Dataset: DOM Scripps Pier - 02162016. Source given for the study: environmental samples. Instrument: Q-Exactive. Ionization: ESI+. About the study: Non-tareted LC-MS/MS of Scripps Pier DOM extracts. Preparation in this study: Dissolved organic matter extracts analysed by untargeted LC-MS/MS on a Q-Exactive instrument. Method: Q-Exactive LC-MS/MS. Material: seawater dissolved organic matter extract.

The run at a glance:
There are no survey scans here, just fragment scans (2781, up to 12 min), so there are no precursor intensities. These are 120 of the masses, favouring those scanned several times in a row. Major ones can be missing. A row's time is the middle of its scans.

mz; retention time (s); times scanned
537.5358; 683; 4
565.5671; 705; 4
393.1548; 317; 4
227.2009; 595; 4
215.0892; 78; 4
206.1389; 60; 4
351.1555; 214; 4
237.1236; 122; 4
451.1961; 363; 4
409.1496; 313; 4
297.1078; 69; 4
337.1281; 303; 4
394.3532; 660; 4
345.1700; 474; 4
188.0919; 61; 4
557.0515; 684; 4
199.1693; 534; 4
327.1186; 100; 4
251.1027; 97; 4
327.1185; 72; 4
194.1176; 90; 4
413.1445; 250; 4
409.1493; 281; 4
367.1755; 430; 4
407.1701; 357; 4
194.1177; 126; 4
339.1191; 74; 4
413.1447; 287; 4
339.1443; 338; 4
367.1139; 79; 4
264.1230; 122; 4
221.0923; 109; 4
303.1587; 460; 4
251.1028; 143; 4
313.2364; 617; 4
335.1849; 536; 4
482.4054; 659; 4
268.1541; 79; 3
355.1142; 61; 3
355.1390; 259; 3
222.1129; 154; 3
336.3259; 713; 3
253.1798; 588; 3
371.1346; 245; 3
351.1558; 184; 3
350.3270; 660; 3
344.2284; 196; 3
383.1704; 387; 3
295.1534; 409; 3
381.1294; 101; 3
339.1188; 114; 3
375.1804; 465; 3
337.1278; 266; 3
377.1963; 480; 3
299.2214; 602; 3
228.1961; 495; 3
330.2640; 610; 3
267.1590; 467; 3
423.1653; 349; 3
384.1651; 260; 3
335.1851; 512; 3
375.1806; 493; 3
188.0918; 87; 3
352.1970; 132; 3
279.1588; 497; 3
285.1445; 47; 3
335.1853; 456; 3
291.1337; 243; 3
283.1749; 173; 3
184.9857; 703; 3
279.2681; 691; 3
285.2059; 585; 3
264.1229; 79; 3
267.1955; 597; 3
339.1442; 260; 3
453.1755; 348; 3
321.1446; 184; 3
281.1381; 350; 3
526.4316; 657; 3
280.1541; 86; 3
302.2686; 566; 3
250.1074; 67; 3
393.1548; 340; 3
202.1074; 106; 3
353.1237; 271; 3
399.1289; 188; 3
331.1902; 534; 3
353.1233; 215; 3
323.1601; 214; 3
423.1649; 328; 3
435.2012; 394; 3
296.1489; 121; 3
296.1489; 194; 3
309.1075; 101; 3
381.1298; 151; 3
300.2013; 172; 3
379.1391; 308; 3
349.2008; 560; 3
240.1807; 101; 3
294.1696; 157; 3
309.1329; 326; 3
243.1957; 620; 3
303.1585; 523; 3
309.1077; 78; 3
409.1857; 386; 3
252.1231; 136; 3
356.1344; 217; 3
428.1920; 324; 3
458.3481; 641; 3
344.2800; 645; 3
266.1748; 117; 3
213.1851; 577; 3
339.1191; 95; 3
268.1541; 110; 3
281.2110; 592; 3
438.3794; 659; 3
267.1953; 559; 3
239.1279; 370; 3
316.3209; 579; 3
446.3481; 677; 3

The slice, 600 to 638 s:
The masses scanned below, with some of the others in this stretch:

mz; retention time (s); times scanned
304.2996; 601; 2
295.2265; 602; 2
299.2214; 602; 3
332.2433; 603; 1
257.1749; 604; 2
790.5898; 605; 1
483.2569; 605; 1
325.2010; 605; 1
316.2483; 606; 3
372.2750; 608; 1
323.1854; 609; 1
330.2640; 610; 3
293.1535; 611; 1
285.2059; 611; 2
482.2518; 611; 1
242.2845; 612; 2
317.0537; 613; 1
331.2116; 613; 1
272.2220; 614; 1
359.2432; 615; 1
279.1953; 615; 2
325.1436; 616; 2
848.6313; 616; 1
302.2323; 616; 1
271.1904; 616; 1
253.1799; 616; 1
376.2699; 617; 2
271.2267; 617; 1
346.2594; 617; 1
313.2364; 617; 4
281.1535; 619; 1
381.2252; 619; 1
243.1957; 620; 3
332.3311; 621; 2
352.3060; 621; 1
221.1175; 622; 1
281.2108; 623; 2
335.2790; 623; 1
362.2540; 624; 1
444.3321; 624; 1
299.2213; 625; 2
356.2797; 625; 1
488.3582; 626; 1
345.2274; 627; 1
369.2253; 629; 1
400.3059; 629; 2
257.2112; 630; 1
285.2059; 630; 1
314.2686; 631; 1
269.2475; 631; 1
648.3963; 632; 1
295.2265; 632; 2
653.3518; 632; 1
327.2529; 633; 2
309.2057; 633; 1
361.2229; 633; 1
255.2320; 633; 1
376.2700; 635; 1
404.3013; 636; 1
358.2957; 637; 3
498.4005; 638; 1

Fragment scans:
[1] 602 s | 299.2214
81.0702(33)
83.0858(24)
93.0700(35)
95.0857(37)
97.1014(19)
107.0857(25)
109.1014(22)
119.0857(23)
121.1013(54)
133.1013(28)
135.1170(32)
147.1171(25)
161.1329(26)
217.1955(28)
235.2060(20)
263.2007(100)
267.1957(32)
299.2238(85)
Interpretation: Composition C17H31O4+; not identified further.
Assigned peaks: 81.0702 = C6H9+; 83.0858 = C6H11+; 93.0700 = C7H9+; 95.0857 = C7H11+; 97.1014 = C7H13+; 107.0857 = C8H11+ (loss of C9H20O4); 109.1014 = C8H13+ (loss of C9H18O4); 119.0857 = C9H11+; 121.1013 = C9H13+ (loss of C8H18O4); 133.1013 = C10H13+; 135.1170 = C10H15+ (loss of C7H16O4); 147.1171 = C11H15+; 161.1329 = C12H17+; 217.1955 = C16H25+; 235.2060 = C16H27O+ (loss of CH2O2 + H2O); 263.2007 = C17H27O2+ (loss of 2 H2O); 267.1957 = C16H27O3+ (loss of CH4O); 299.2238 = C17H31O4+ (precursor)

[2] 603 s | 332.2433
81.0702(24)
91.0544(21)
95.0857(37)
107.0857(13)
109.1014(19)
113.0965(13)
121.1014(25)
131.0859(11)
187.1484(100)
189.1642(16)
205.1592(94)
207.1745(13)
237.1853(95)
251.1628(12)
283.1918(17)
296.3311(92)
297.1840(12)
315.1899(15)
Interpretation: C17H34NO5+; most likely C17H30O5 as [M+NH4]+. No structure assigned.
Assigned peaks: 81.0702 = C6H9+; 91.0544 = C7H7+; 95.0857 = C7H11+; 107.0857 = C8H11+; 109.1014 = C8H13+; 113.0965 = C7H13O+; 121.1014 = C9H13+; 131.0859 = C10H11+; 187.1484 = C14H19+; 189.1642 = C14H21+; 205.1592 = C14H21O+; 207.1745 = C14H23O+; 237.1853 = C15H25O2+

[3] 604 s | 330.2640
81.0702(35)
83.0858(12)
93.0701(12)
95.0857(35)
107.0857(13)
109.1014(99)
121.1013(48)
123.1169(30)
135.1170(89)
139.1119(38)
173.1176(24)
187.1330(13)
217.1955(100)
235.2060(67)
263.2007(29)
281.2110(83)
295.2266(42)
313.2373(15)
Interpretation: Composition C18H36NO4+; not identified further.
Assigned peaks: 81.0702 = C6H9+; 83.0858 = C6H11+; 93.0701 = C7H9+; 95.0857 = C7H11+; 107.0857 = C8H11+; 109.1014 = C8H13+; 121.1013 = C9H13+; 123.1169 = C9H15+; 135.1170 = C10H15+; 139.1119 = C9H15O+ (loss of C9H21NO3); 173.1176 = C9H17O3+ (loss of C9H19NO); 187.1330 = C10H19O3+ (loss of C8H17NO); 217.1955 = C16H25+; 235.2060 = C16H27O+; 263.2007 = C17H27O2+; 281.2110 = C17H29O3+; 295.2266 = C18H31O3+ (loss of H2O + NH3); 313.2373 = C18H33O4+ (loss of NH3)

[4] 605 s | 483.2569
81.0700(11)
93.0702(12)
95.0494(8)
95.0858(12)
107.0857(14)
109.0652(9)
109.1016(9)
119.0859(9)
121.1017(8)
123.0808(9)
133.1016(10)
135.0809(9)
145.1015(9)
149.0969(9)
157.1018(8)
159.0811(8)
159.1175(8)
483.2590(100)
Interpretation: Ion formula probably C23H40NaO9+.
Assigned peaks: 81.0700 = C6H9+; 93.0702 = C7H9+; 95.0494 = C6H7O+; 95.0858 = C7H11+; 107.0857 = C8H11+; 109.0652 = C7H9O+; 109.1016 = C8H13+; 119.0859 = C9H11+; 121.1017 = C9H13+; 123.0808 = C8H11O+; 133.1016 = C10H13+; 135.0809 = C9H11O+; 145.1015 = C11H13+; 149.0969 = C10H13O+; 157.1018 = C12H13+; 159.0811 = C11H11O+; 159.1175 = C12H15+; 483.2590 = C23H40NaO9+ (precursor)

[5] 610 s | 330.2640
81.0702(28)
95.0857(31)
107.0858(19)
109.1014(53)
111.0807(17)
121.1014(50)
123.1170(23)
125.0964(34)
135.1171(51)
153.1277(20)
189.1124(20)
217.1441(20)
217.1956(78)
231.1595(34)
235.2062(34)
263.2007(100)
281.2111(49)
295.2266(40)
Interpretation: Composition C18H36NO4+; not identified further.
Assigned peaks: 81.0702 = C6H9+; 95.0857 = C7H11+; 107.0858 = C8H11+; 109.1014 = C8H13+; 111.0807 = C7H11O+; 121.1014 = C9H13+; 123.1170 = C9H15+; 125.0964 = C8H13O+; 135.1171 = C10H15+; 153.1277 = C10H17O+ (loss of C8H19NO3); 189.1124 = C9H17O4+ (loss of C9H19N); 217.1441 = C11H21O4+ (loss of C7H15N); 217.1956 = C16H25+; 231.1595 = C12H23O4+ (loss of C6H13N); 235.2062 = C16H27O+; 263.2007 = C17H27O2+; 281.2111 = C17H29O3+; 295.2266 = C18H31O3+ (loss of H2O + NH3)

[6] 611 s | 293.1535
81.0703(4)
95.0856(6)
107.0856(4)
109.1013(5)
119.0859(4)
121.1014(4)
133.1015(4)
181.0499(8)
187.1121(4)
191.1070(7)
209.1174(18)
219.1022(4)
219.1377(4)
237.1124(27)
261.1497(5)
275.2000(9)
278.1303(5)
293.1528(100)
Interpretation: Small ions: 133.1015 C10H13+, 121.1014 C9H13+, 119.0859 C9H11+, 109.1013 C8H13+, 107.0856 C8H11+, 95.0856 C7H11+, 81.0703 C6H9+. No formula scored well. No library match.

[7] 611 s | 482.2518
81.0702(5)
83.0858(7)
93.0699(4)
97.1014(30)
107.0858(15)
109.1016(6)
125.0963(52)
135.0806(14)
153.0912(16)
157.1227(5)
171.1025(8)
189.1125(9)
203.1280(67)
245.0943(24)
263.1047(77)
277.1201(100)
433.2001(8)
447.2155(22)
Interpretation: Ion formula probably C22H41ClNO8+.
Assigned peaks: 81.0702 = C6H9+; 83.0858 = C6H11+; 93.0699 = C7H9+; 97.1014 = C7H13+; 107.0858 = C8H11+; 109.1016 = C8H13+; 125.0963 = C8H13O+; 135.0806 = C9H11O+; 153.0912 = C9H13O2+; 157.1227 = C9H17O2+; 171.1025 = C9H15O3+; 189.1125 = C9H17O4+; 203.1280 = C10H19O4+; 245.0943 = C12H18ClO3+; 263.1047 = C12H20ClO4+; 277.1201 = C13H22ClO4+; 433.2001 = C21H34ClO7+; 447.2155 = C22H36ClO7+ (loss of H2O + NH3)

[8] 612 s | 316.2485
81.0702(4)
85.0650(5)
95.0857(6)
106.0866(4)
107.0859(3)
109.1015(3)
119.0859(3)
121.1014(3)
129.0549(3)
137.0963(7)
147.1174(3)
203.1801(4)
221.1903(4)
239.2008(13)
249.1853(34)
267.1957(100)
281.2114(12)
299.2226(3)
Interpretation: Composition C17H34NO4+; not identified further.
Assigned peaks: 81.0702 = C6H9+; 85.0650 = C5H9O+; 95.0857 = C7H11+; 137.0963 = C9H13O+; 221.1903 = C15H25O+; 239.2008 = C15H27O2+ (loss of C2H7NO2); 249.1853 = C16H25O2+; 267.1957 = C16H27O3+; 281.2114 = C17H29O3+ (loss of H2O + NH3)

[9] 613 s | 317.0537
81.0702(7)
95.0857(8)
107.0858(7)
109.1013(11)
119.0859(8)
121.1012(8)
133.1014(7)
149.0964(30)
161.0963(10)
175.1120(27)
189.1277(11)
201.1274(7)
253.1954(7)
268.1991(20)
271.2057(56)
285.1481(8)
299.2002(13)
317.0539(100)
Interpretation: Small ions: 109.1013 C8H13+, 107.0858 C8H11+, 95.0857 C7H11+, 81.0702 C6H9+. No formula scored well. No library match.

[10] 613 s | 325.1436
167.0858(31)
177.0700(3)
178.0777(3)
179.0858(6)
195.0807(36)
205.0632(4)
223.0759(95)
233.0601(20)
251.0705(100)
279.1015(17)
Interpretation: Composition C20H21O4+; not identified further.
Assigned peaks: 167.0858 = C13H11+ (loss of C7H10O4); 179.0858 = C14H11+ (loss of C6H10O4); 195.0807 = C14H11O+ (loss of C6H10O3); 223.0759 = C15H11O2+ (loss of C5H10O2); 251.0705 = C16H11O3+ (loss of C4H10O); 279.1015 = C18H15O3+ (loss of C2H6O)

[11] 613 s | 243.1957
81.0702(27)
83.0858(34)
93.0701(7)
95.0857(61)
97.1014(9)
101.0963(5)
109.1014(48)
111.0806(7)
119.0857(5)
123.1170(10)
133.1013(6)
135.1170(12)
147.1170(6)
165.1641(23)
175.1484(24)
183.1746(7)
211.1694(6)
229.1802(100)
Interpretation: C14H27O3+; most likely C14H26O3 as [M+H]+. No structure assigned.
Assigned peaks: 81.0702 = C6H9+ (loss of C8H18O3); 83.0858 = C6H11+ (loss of C8H16O3); 93.0701 = C7H9+; 95.0857 = C7H11+ (loss of C7H16O3); 97.1014 = C7H13+ (loss of C7H14O3); 101.0963 = C6H13O+ (loss of C8H14O2); 109.1014 = C8H13+ (loss of C6H14O3); 111.0806 = C7H11O+ (loss of C7H16O2); 119.0857 = C9H11+; 123.1170 = C9H15+ (loss of C5H12O3); 133.1013 = C10H13+; 147.1170 = C11H15+; 165.1641 = C12H21+ (loss of C2H6O3); 175.1484 = C13H19+; 183.1746 = C12H23O+ (loss of C2H4O2); 211.1694 = C13H23O2+ (loss of CH4O); 229.1802 = C13H25O3+ (loss of CH2)
Chance of each structure for C14H26O3 [M+H]+: methyl 11-oxotridecanoate, CCC(=O)CCCCCCCCCC(=O)OC, p=0.14; other, p=0.86

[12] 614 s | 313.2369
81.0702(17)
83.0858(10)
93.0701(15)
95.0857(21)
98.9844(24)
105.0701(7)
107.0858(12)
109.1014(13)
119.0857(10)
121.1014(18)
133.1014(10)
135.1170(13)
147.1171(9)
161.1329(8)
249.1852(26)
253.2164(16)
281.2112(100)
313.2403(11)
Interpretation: Composition C18H33O4+; not identified further.
Assigned peaks: 81.0702 = C6H9+; 83.0858 = C6H11+; 93.0701 = C7H9+; 95.0857 = C7H11+; 105.0701 = C8H9+; 107.0858 = C8H11+; 109.1014 = C8H13+; 119.0857 = C9H11+; 121.1014 = C9H13+ (loss of C9H20O4); 133.1014 = C10H13+; 135.1170 = C10H15+ (loss of C8H18O4); 147.1171 = C11H15+; 161.1329 = C12H17+; 249.1852 = C16H25O2+; 253.2164 = C16H29O2+ (loss of C2H4O2); 281.2112 = C17H29O3+ (loss of CH4O); 313.2403 = C18H33O4+ (precursor)

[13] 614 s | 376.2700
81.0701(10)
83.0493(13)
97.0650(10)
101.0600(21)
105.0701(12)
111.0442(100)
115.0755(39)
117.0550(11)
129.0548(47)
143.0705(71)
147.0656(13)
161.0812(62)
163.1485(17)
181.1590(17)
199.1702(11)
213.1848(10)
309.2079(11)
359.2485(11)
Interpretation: C19H38NO6+; most likely C19H34O6 as [M+NH4]+. No structure assigned. Class: Fatty Acyls.
Assigned peaks: 81.0701 = C6H9+; 83.0493 = C5H7O+; 97.0650 = C6H9O+; 101.0600 = C5H9O2+; 105.0701 = C8H9+; 111.0442 = C6H7O2+; 115.0755 = C6H11O2+; 117.0550 = C5H9O3+; 129.0548 = C6H9O3+; 143.0705 = C7H11O3+; 147.0656 = C6H11O4+; 161.0812 = C7H13O4+; 163.1485 = C12H19+; 181.1590 = C12H21O+ (loss of C7H17NO5); 199.1702 = C12H23O2+ (loss of C7H15NO4); 213.1848 = C13H25O2+ (loss of C6H13NO4)

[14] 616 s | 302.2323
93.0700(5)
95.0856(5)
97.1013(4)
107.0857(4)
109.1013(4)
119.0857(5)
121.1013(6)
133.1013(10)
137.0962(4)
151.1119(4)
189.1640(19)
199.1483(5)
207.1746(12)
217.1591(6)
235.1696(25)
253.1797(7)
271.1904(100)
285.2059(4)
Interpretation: Composition C16H32NO4+; not identified further.
Assigned peaks: 93.0700 = C7H9+; 95.0856 = C7H11+; 109.1013 = C8H13+ (loss of C8H19NO4); 119.0857 = C9H11+; 121.1013 = C9H13+; 133.1013 = C10H13+; 189.1640 = C14H21+; 199.1483 = C15H19+; 207.1746 = C14H23O+; 217.1591 = C15H21O+; 235.1696 = C15H23O2+; 253.1797 = C15H25O3+; 271.1904 = C15H27O4+ (loss of CH5N); 285.2059 = C16H29O4+ (loss of NH3)

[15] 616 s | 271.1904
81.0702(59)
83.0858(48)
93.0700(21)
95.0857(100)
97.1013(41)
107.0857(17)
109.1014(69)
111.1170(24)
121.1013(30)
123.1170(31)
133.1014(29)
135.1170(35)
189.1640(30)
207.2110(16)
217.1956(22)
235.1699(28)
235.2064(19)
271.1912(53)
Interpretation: Level 3: related to the [M+H]+ ion of Neodihydroprotolichesterinic acid, CC1C(=O)OC(CCCCCCCCCC(C)(C)C)C1C(=O)O, with -C4H8 (-56.0626 Da). So [M+H]+ of C15H26O4. The link is tentative.
Assigned peaks: 81.0702 = C6H9+ (loss of C9H18O4); 83.0858 = C6H11+ (loss of C9H16O4); 93.0700 = C7H9+ (loss of C8H18O4); 95.0857 = C7H11+ (loss of C8H16O4); 97.1013 = C7H13+ (loss of C8H14O4); 107.0857 = C8H11+ (loss of C7H16O4); 109.1014 = C8H13+ (loss of C7H14O4); 111.1170 = C8H15+ (loss of C7H12O4); 121.1013 = C9H13+ (loss of C6H14O4); 123.1170 = C9H15+ (loss of C6H12O4); 133.1014 = C10H13+; 135.1170 = C10H15+ (loss of C5H12O4); 189.1640 = C14H21+; 235.1699 = C15H23O2+ (loss of 2 H2O); 271.1912 = C15H27O4+ (precursor)

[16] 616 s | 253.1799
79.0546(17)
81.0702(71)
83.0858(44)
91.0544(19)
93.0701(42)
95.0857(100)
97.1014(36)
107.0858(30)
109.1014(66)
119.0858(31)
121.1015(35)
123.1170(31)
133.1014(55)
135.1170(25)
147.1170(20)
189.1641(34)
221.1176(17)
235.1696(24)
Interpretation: Elutes with scan 15, and the two masses fit one molecule, C15H26O4, as [M+H]+ there and [M+H-H2O]+ here. The ion is then C15H25O3+.
Assigned peaks: 79.0546 = C6H7+ (loss of C9H18O3); 81.0702 = C6H9+ (loss of C9H16O3); 83.0858 = C6H11+ (loss of C9H14O3); 91.0544 = C7H7+ (loss of C8H18O3); 93.0701 = C7H9+ (loss of C8H16O3); 95.0857 = C7H11+ (loss of C8H14O3); 97.1014 = C7H13+ (loss of C8H12O3); 107.0858 = C8H11+ (loss of C7H14O3); 109.1014 = C8H13+ (loss of C7H12O3); 119.0858 = C9H11+ (loss of C6H14O3); 121.1015 = C9H13+ (loss of C6H12O3); 123.1170 = C9H15+ (loss of C6H10O3); 133.1014 = C10H13+ (loss of C5H12O3); 135.1170 = C10H15+ (loss of C5H10O3); 147.1170 = C11H15+ (loss of C4H10O3); 189.1641 = C14H21+ (loss of CH2O2 + H2O); 235.1696 = C15H23O2+ (loss of H2O)

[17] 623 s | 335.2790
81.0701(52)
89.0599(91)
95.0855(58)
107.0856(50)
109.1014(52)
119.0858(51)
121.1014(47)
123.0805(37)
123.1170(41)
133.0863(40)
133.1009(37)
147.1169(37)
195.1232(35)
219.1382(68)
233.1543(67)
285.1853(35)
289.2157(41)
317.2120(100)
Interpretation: C18H39O5+; most likely C18H38O5 as [M+H]+. No structure assigned.
Assigned peaks: 81.0701 = C6H9+; 95.0855 = C7H11+; 107.0856 = C8H11+; 109.1014 = C8H13+; 119.0858 = C9H11+; 121.1014 = C9H13+; 123.0805 = C8H11O+; 123.1170 = C9H15+; 133.1009 = C10H13+; 147.1169 = C11H15+; 195.1232 = C8H19O5+ (loss of C10H20)

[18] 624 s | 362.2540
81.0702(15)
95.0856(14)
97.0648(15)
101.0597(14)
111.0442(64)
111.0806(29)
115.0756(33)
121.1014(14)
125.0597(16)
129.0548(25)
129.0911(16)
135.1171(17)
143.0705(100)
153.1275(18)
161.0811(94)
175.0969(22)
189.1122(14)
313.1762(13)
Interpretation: C18H36NO6+; most likely C18H32O6 as [M+NH4]+. No structure assigned.
Assigned peaks: 81.0702 = C6H9+; 95.0856 = C7H11+; 97.0648 = C6H9O+; 101.0597 = C5H9O2+; 111.0442 = C6H7O2+; 111.0806 = C7H11O+; 115.0756 = C6H11O2+; 121.1014 = C9H13+; 125.0597 = C7H9O2+; 129.0548 = C6H9O3+; 129.0911 = C7H13O2+; 135.1171 = C10H15+; 143.0705 = C7H11O3+; 153.1275 = C10H17O+; 161.0811 = C7H13O4+; 175.0969 = C8H15O4+ (loss of C10H21NO2); 189.1122 = C9H17O4+ (loss of C9H19NO2)

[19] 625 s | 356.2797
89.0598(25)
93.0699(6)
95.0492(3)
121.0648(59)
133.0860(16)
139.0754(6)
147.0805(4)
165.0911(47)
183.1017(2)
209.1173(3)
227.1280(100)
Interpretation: Composition C20H38NO4+; not identified further. Class: Benzene and substituted derivatives.
Assigned peaks: 93.0699 = C7H9+; 121.0648 = C8H9O+; 139.0754 = C8H11O2+; 165.0911 = C10H13O2+; 227.1280 = C12H19O4+ (loss of C8H19N)

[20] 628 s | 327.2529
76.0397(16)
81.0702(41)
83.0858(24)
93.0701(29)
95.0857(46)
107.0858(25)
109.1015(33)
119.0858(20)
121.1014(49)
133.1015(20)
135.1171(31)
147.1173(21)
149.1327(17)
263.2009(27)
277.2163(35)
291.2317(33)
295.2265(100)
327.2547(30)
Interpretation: C19H35O4+; most likely C19H34O4 as [M+H]+. No structure assigned.
Assigned peaks: 81.0702 = C6H9+; 83.0858 = C6H11+; 93.0701 = C7H9+; 95.0857 = C7H11+; 107.0858 = C8H11+; 109.1015 = C8H13+; 119.0858 = C9H11+; 121.1014 = C9H13+; 133.1015 = C10H13+; 135.1171 = C10H15+ (loss of C9H20O4); 147.1173 = C11H15+; 149.1327 = C11H17+ (loss of C8H18O4); 263.2009 = C17H27O2+; 277.2163 = C18H29O2+; 291.2317 = C19H31O2+ (loss of 2 H2O); 295.2265 = C18H31O3+ (loss of CH4O); 327.2547 = C19H35O4+ (precursor)

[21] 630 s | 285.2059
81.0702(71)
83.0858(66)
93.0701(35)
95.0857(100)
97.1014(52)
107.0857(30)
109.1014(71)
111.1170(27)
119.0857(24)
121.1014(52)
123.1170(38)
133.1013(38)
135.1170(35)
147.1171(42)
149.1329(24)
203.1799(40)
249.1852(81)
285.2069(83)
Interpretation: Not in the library, but it fragments like 8-hydroxy-8-(3-octyloxiran-2-yl)octanoic acid (CCCCCCCCC1OC1C(O)CCCCCCC(=O)O) offset by -30.0470 = -C2H6. Formula C16H28O4, [M+H]+. Treat the relationship as a lead only.
Assigned peaks: 81.0702 = C6H9+; 83.0858 = C6H11+; 93.0701 = C7H9+ (loss of C9H20O4); 95.0857 = C7H11+ (loss of C9H18O4); 97.1014 = C7H13+ (loss of C9H16O4); 107.0857 = C8H11+ (loss of C8H18O4); 109.1014 = C8H13+ (loss of C8H16O4); 119.0857 = C9H11+; 121.1014 = C9H13+ (loss of C7H16O4); 123.1170 = C9H15+ (loss of C7H14O4); 135.1170 = C10H15+ (loss of C6H14O4); 147.1171 = C11H15+; 149.1329 = C11H17+ (loss of C5H12O4); 203.1799 = C15H23+; 249.1852 = C16H25O2+ (loss of 2 H2O); 285.2069 = C16H29O4+ (precursor)

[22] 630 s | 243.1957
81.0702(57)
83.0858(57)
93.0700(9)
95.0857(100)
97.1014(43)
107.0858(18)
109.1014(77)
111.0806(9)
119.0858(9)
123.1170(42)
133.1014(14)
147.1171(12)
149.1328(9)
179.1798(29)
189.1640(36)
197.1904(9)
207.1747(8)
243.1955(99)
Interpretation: Level 3: related to the [M+H-H2O]+ ion of Brassylic acid, O=C(O)CCCCCCCCCCCC(=O)O, with +CH4 (+16.0313 Da). Ion formula C14H27O3+. The link is tentative.
Assigned peaks: 81.0702 = C6H9+ (loss of C8H18O3); 83.0858 = C6H11+ (loss of C8H16O3); 93.0700 = C7H9+; 95.0857 = C7H11+ (loss of C7H16O3); 97.1014 = C7H13+ (loss of C7H14O3); 107.0858 = C8H11+; 109.1014 = C8H13+ (loss of C6H14O3); 111.0806 = C7H11O+ (loss of C7H16O2); 119.0858 = C9H11+; 123.1170 = C9H15+ (loss of C5H12O3); 133.1014 = C10H13+; 147.1171 = C11H15+; 149.1328 = C11H17+; 179.1798 = C13H23+ (loss of CH2O2 + H2O); 189.1640 = C14H21+ (loss of 3 H2O); 197.1904 = C13H25O+ (loss of CH2O2); 207.1747 = C14H23O+ (loss of 2 H2O); 243.1955 = C14H27O3+ (precursor)

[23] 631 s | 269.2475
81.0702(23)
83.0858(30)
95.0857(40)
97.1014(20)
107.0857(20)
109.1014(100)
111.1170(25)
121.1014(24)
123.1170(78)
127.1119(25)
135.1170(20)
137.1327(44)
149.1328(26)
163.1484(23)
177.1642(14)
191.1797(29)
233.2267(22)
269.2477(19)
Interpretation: C17H33O2+; most likely C17H32O2 as [M+H]+. No structure assigned.
Assigned peaks: 81.0702 = C6H9+ (loss of C11H24O2); 83.0858 = C6H11+ (loss of C11H22O2); 95.0857 = C7H11+ (loss of C10H22O2); 97.1014 = C7H13+ (loss of C10H20O2); 107.0857 = C8H11+; 109.1014 = C8H13+ (loss of C9H20O2); 111.1170 = C8H15+ (loss of C9H18O2); 121.1014 = C9H13+; 123.1170 = C9H15+ (loss of C8H18O2); 127.1119 = C8H15O+ (loss of C9H18O); 135.1170 = C10H15+; 137.1327 = C10H17+ (loss of C7H16O2); 191.1797 = C14H23+; 233.2267 = C17H29+ (loss of 2 H2O); 269.2477 = C17H33O2+ (precursor)

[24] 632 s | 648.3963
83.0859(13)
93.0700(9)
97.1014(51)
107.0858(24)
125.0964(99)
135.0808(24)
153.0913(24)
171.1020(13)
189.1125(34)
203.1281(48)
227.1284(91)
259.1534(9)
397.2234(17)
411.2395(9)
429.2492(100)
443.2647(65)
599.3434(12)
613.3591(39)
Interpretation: C32H58NO12+; most likely C32H54O12 as [M+NH4]+. No structure assigned.
Assigned peaks: 83.0859 = C6H11+; 93.0700 = C7H9+; 97.1014 = C7H13+; 107.0858 = C8H11+; 125.0964 = C8H13O+; 135.0808 = C9H11O+; 153.0913 = C9H13O2+; 171.1020 = C9H15O3+; 189.1125 = C9H17O4+; 203.1281 = C10H19O4+; 227.1284 = C12H19O4+; 259.1534 = C13H23O5+; 397.2234 = C21H33O7+; 411.2395 = C22H35O7+; 429.2492 = C22H37O8+; 443.2647 = C23H39O8+; 599.3434 = C31H51O11+; 613.3591 = C32H53O11+ (loss of H2O + NH3)

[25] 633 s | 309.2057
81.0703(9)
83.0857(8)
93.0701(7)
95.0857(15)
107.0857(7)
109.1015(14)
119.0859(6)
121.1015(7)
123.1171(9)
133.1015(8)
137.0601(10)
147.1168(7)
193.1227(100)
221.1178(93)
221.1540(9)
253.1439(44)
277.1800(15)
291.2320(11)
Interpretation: C18H29O4+; most likely C18H28O4 as [M+H]+. No structure assigned.
Assigned peaks: 81.0703 = C6H9+; 83.0857 = C6H11+; 93.0701 = C7H9+; 95.0857 = C7H11+; 107.0857 = C8H11+; 109.1015 = C8H13+; 119.0859 = C9H11+ (loss of C9H18O4); 121.1015 = C9H13+ (loss of C9H16O4); 123.1171 = C9H15+ (loss of C9H14O4); 133.1015 = C10H13+ (loss of C8H16O4); 137.0601 = C8H9O2+ (loss of C10H20O2); 147.1168 = C11H15+ (loss of C7H14O4); 193.1227 = C12H17O2+ (loss of C6H12O2); 221.1178 = C13H17O3+ (loss of C5H12O); 221.1540 = C14H21O2+ (loss of C4H8O2); 253.1439 = C14H21O4+ (loss of C4H8); 277.1800 = C17H25O3+ (loss of CH4O)

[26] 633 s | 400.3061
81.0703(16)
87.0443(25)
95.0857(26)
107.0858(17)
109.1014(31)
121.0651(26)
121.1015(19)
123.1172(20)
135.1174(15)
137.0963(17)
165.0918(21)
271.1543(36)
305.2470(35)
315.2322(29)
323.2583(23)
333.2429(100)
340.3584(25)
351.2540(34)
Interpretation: C22H42NO5+; most likely C22H38O5 as [M+NH4]+. No structure assigned.
Assigned peaks: 81.0703 = C6H9+; 87.0443 = C4H7O2+; 95.0857 = C7H11+; 107.0858 = C8H11+; 109.1014 = C8H13+; 121.0651 = C8H9O+; 121.1015 = C9H13+; 123.1172 = C9H15+; 135.1174 = C10H15+; 137.0963 = C9H13O+; 165.0918 = C10H13O2+; 271.1543 = C14H23O5+ (loss of C8H19N); 305.2470 = C20H33O2+; 315.2322 = C21H31O2+; 323.2583 = C20H35O3+ (loss of C2H7NO2); 333.2429 = C21H33O3+; 351.2540 = C21H35O4+
Chance of each structure for C22H38O5 [M+NH4]+: COC(=O)C1C(CCCCCCCCCCCCCC(C)=O)OC(=O)C1C, p=0.07; methyl 9,12,15-triformyloctadecanoate, CCCC(C=O)CCC(C=O)CCC(C=O)CCCCCCCC(=O)OC, p=0.06; other, p=0.87

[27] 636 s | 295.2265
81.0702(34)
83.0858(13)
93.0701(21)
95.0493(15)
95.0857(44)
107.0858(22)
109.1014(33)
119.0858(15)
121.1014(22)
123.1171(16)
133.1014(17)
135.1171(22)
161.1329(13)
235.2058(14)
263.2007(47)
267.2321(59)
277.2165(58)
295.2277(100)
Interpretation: Composition C18H31O3+; not identified further.
Assigned peaks: 81.0702 = C6H9+; 83.0858 = C6H11+; 93.0701 = C7H9+; 95.0493 = C6H7O+; 95.0857 = C7H11+; 107.0858 = C8H11+ (loss of C10H20O3); 109.1014 = C8H13+ (loss of C10H18O3); 119.0858 = C9H11+ (loss of C9H20O3); 121.1014 = C9H13+ (loss of C9H18O3); 123.1171 = C9H15+ (loss of C9H16O3); 133.1014 = C10H13+ (loss of C8H18O3); 135.1171 = C10H15+ (loss of C8H16O3); 161.1329 = C12H17+ (loss of C6H14O3); 235.2058 = C16H27O+ (loss of C2H4O2); 263.2007 = C17H27O2+ (loss of CH4O); 267.2321 = C17H31O2+ (loss of CO); 277.2165 = C18H29O2+ (loss of H2O); 295.2277 = C18H31O3+ (precursor)

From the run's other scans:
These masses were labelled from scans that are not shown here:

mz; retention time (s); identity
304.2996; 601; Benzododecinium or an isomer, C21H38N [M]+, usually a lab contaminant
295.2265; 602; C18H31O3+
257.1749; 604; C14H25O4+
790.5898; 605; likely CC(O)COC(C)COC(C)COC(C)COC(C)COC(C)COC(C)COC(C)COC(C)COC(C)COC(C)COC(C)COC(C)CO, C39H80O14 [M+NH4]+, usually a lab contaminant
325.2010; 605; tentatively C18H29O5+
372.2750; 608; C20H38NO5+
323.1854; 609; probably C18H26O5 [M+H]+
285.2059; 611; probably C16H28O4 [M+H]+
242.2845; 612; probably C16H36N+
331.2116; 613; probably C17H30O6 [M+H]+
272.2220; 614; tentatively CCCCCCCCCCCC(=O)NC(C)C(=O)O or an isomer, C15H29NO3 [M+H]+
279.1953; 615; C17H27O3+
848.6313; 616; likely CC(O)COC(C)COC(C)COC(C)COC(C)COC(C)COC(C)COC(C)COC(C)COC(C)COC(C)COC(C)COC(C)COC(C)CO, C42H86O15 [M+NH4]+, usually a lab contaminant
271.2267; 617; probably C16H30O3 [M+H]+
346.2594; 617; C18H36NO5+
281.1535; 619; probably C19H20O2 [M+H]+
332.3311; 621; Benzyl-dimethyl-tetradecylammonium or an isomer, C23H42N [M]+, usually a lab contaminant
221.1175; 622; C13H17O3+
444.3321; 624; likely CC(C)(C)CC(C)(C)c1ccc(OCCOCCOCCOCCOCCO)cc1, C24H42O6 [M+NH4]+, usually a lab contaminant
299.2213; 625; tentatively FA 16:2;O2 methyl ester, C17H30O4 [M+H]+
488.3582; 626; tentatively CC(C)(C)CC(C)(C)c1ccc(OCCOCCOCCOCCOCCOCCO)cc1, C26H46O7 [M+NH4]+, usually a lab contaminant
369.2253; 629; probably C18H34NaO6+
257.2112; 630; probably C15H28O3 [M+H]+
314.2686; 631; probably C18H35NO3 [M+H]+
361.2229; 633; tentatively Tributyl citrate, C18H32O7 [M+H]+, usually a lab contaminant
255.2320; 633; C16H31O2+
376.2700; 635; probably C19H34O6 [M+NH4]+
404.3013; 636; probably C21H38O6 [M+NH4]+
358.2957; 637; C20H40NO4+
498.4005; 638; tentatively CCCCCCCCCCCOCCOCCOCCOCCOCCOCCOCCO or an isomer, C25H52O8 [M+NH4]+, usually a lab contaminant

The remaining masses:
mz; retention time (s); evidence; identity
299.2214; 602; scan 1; C17H31O4+
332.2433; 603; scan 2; probably C17H30O5 [M+NH4]+
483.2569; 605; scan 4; tentatively C23H40NaO9+
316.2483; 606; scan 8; C17H34NO4+
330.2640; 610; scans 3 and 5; C18H36NO4+
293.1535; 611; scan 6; unknown
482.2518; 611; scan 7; tentatively C22H41ClNO8+
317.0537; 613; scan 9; unknown
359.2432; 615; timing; probably [M+H]+ of the molecule that gives 376.2699 (C19H34O6)
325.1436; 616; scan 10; C20H21O4+
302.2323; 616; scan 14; C16H32NO4+
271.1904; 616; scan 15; probably C15H26O4 [M+H]+
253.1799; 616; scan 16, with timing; probably [M+H-H2O]+ of the molecule that gives 271.1904 (C15H26O4)
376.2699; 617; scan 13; probably C19H34O6 [M+NH4]+
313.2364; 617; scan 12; C18H33O4+
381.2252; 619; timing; probably [M+Na]+ of the molecule that gives 376.2699 (C19H34O6)
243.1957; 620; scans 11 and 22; probably C14H26O3 [M+H]+
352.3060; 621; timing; probably [M+NH4]+ of the molecule that gives 335.2790 (C18H38O5)
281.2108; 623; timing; probably [M+H-H2O]+ of the molecule that gives 299.2213 (tentatively FA 16:2;O2 methyl ester)
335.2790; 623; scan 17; probably C18H38O5 [M+H]+
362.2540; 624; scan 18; probably C18H32O6 [M+NH4]+
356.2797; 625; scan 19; C20H38NO4+
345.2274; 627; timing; probably [M+H]+ of the molecule that gives 362.2540 (C18H32O6)
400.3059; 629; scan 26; probably C22H38O5 [M+NH4]+
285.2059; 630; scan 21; probably C16H28O4 [M+H]+
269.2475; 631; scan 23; probably C17H32O2 [M+H]+
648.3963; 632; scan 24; probably C32H54O12 [M+NH4]+
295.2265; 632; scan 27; C18H31O3+
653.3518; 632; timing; probably [M+Na]+ of the molecule that gives 648.3963 (C32H54O12)
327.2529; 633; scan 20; probably C19H34O4 [M+H]+
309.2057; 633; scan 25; probably C18H28O4 [M+H]+

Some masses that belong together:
- At 616 s, 2 masses probably come from one molecule, C15H26O4: 271.1904 [M+H]+ and 253.1799 [M+H-H2O]+.
- At 617 s, 3 masses probably come from one molecule, C19H34O6: 376.2699 [M+NH4]+, 359.2432 [M+H]+ and 381.2252 [M+Na]+.
- At 623 s, 2 masses probably come from one molecule, C18H38O5: 335.2790 [M+H]+ and 352.3060 [M+NH4]+.
- At 624 s, 2 masses probably come from one molecule, C18H32O6: 362.2540 [M+NH4]+ and 345.2274 [M+H]+.
- At 625 s, 2 masses probably come from one molecule, tentatively FA 16:2;O2 methyl ester (C17H30O4): 299.2213 [M+H]+ and 281.2108 [M+H-H2O]+.
- At 632 s, 2 masses probably come from one molecule, C32H54O12: 648.3963 [M+NH4]+ and 653.3518 [M+Na]+.